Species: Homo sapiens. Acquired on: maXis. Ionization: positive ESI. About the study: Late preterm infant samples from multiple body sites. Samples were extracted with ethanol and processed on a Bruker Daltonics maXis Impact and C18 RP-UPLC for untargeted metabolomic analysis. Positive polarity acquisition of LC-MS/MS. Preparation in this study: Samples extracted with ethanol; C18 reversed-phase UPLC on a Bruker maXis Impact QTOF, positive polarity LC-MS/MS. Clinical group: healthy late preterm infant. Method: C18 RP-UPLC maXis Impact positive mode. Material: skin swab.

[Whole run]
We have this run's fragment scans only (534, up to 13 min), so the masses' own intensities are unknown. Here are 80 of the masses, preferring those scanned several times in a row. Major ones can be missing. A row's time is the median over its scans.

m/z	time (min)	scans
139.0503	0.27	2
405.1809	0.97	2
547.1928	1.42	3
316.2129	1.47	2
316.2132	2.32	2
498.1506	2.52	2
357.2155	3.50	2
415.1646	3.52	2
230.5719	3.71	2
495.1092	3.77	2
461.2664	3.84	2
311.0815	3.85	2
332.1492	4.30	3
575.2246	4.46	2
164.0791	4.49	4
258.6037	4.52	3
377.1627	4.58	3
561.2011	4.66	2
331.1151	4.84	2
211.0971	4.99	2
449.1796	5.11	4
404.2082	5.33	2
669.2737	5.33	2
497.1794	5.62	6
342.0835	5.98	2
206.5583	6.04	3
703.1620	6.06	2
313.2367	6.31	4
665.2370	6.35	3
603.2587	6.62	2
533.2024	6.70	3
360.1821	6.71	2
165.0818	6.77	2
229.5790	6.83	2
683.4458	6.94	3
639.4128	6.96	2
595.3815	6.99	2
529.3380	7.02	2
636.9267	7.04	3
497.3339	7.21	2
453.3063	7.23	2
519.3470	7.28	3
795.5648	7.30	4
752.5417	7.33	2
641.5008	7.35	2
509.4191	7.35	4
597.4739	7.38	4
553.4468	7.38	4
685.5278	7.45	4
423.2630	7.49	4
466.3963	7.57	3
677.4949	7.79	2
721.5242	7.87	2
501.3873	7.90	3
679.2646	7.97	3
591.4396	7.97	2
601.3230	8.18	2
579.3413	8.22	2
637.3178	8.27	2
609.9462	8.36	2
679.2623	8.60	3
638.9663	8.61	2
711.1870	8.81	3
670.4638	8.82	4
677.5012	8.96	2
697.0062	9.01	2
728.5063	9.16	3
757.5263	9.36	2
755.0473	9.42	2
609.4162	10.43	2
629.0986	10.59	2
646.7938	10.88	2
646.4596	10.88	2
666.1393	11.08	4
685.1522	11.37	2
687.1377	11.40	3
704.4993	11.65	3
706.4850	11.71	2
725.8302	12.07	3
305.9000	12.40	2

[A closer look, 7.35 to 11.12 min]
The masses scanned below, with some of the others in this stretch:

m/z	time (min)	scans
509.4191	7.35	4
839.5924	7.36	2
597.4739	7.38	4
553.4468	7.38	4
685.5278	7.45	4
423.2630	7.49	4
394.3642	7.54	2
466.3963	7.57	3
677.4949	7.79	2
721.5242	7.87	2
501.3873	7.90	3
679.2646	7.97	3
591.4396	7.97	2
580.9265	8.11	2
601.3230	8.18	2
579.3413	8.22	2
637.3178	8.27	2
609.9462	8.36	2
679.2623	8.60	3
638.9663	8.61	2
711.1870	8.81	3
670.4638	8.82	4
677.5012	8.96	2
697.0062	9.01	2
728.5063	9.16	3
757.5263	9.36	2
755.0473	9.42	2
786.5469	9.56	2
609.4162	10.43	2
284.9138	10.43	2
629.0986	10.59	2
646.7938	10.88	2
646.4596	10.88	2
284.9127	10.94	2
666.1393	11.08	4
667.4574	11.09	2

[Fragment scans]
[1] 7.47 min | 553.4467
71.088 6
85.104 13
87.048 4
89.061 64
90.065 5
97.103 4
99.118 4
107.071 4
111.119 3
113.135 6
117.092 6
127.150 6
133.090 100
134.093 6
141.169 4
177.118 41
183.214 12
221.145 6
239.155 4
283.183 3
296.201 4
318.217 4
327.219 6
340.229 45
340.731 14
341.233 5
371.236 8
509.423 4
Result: Ion formula probably C28H61N2O8+. Another ion of the same compound would help confirm this.
Peaks: 371.236 C15H35N2O8+ (loss of C13H26) | 127.150 C9H19+ | 117.092 C6H13O2+ | 107.071 C4H11O3+ | 99.118 C7H15+

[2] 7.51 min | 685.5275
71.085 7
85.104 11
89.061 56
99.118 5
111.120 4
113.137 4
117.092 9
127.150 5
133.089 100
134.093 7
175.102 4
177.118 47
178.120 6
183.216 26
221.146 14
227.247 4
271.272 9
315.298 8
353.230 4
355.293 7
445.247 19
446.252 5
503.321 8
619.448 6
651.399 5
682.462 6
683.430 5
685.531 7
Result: Fragments with one fitting formula: 99.118 C7H15+, 89.061 C4H9O2+, 71.085 C5H11+. Commonly read as 89.061 (polyethylene glycol unit), though other structures fit.

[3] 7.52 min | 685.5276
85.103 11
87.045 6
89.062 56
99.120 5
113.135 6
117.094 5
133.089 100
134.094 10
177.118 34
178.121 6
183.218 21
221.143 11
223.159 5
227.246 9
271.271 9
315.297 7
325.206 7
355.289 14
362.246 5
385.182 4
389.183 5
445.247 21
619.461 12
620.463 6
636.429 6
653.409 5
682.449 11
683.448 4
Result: Fragments with one fitting formula: 89.062 C4H9O2+, 87.045 C4H7O2+, 85.103 C6H13+. Commonly read as 89.062 (polyethylene glycol unit), though other structures fit.

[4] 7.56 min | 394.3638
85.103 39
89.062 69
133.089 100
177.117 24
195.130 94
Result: Fragments with one fitting formula: 89.062 C4H9O2+, 85.103 C6H13+. Commonly read as 89.062 (polyethylene glycol unit), though other structures fit.

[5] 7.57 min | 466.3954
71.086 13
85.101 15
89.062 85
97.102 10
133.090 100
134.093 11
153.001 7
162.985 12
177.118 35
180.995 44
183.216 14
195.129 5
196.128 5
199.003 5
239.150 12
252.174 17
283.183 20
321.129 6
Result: Fragments with one fitting formula: 97.102 C7H13+, 89.062 C4H9O2+, 85.101 C6H13+, 71.086 C5H11+. Commonly read as 89.062 (polyethylene glycol unit), though other structures fit.

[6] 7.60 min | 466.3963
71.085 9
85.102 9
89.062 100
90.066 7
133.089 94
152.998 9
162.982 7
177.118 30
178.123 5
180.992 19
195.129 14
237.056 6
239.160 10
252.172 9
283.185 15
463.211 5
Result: Fragments with one fitting formula: 85.102 C6H13+, 71.085 C5H11+.

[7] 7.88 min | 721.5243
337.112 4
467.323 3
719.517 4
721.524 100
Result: Ion formula C40H74NaO9+; adduct and structure open. Another ion of the same compound would help confirm this.

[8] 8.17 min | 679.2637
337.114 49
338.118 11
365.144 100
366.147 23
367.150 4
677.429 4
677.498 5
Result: Tentative formulas, best first: C33H43O15+, score 0.17.

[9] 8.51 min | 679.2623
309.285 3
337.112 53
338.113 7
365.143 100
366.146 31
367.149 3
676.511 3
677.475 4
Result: Tentative formulas, best first: C33H43O15+, score 0.36.

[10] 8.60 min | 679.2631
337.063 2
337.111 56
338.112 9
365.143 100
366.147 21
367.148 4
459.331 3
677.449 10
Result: Tentative formulas, best first: C33H43O15+, score 0.22.

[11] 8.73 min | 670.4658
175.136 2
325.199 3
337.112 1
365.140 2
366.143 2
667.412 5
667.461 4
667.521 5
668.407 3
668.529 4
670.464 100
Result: Ion formula probably C38H65NNaO7+. Another ion of the same compound would help confirm this.

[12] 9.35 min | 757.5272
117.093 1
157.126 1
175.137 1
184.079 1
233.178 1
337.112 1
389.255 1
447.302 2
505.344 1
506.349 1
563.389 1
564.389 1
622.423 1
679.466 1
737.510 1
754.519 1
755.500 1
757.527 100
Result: Ion formula probably C42H75N2NaO6P+. Another ion of the same compound would help confirm this.
Peaks: 757.527 C42H75N2NaO6P+ (precursor) | 117.093 C6H13O2+

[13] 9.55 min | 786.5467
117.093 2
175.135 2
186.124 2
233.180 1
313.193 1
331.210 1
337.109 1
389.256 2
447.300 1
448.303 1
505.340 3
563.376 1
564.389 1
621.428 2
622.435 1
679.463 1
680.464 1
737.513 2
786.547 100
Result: A weak lead: PC O-36:6, C44H78NO7P, [M+Na]+. Another ion of the same compound would help confirm this.
Peaks: 786.547 C44H78NNaO7P+ (precursor) | 622.435 C37H62NNaO3P+ (loss of C7H16O4) | 186.124 C11H17NNa+ | 175.135 C9H19O3+ | 117.093 C6H13O2+

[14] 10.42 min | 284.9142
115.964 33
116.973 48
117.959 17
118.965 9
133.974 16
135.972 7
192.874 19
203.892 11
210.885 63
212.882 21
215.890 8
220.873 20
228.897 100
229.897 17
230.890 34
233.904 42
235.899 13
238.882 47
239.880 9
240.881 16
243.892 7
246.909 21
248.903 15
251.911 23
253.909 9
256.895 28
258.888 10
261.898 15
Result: Reads as inorganic or metal-containing ion.

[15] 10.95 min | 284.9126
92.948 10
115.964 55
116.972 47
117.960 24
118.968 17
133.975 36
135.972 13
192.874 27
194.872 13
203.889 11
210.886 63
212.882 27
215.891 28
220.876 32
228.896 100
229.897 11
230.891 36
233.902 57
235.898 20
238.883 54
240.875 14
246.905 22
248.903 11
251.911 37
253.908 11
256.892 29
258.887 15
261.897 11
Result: Reads as inorganic or metal-containing ion.

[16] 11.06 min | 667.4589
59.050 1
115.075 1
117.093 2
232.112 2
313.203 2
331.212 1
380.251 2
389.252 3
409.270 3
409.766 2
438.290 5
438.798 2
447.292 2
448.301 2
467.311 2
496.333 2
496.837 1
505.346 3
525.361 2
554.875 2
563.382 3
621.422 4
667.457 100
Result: Losses from the precursor: C2H6O to 621.422. Fragments with one fitting formula: 59.050 C3H7O+.

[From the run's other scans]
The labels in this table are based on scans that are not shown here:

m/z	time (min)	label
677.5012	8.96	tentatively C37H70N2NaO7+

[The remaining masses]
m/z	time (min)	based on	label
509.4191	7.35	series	probably a PEG-type polymer or detergent, one of a series with steps of C2H4O
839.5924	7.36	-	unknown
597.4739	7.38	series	probably a PEG-type polymer or detergent, one of a series with steps of C2H4O
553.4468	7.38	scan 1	tentatively C28H61N2O8+
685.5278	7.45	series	probably a PEG-type polymer or detergent, one of a series with steps of C2H4O
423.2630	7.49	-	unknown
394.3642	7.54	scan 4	unknown
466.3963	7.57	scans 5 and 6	unknown
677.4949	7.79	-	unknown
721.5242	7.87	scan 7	probably C40H74NaO9+
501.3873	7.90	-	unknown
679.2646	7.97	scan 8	unknown
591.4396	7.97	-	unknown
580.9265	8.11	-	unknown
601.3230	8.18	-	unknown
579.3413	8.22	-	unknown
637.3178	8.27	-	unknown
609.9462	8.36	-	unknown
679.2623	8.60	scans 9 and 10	unknown
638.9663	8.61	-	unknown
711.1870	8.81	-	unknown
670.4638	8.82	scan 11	tentatively C38H65NNaO7+
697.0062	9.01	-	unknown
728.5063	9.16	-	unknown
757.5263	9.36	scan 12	tentatively C42H75N2NaO6P+
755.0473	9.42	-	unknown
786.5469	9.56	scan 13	tentatively PC O-36:6, C44H78NO7P [M+Na]+
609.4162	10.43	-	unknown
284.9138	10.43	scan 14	probably an inorganic or metal-containing ion
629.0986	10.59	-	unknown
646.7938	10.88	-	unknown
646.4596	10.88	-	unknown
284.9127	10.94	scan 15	probably an inorganic or metal-containing ion
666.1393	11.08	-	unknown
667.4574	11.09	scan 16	unknown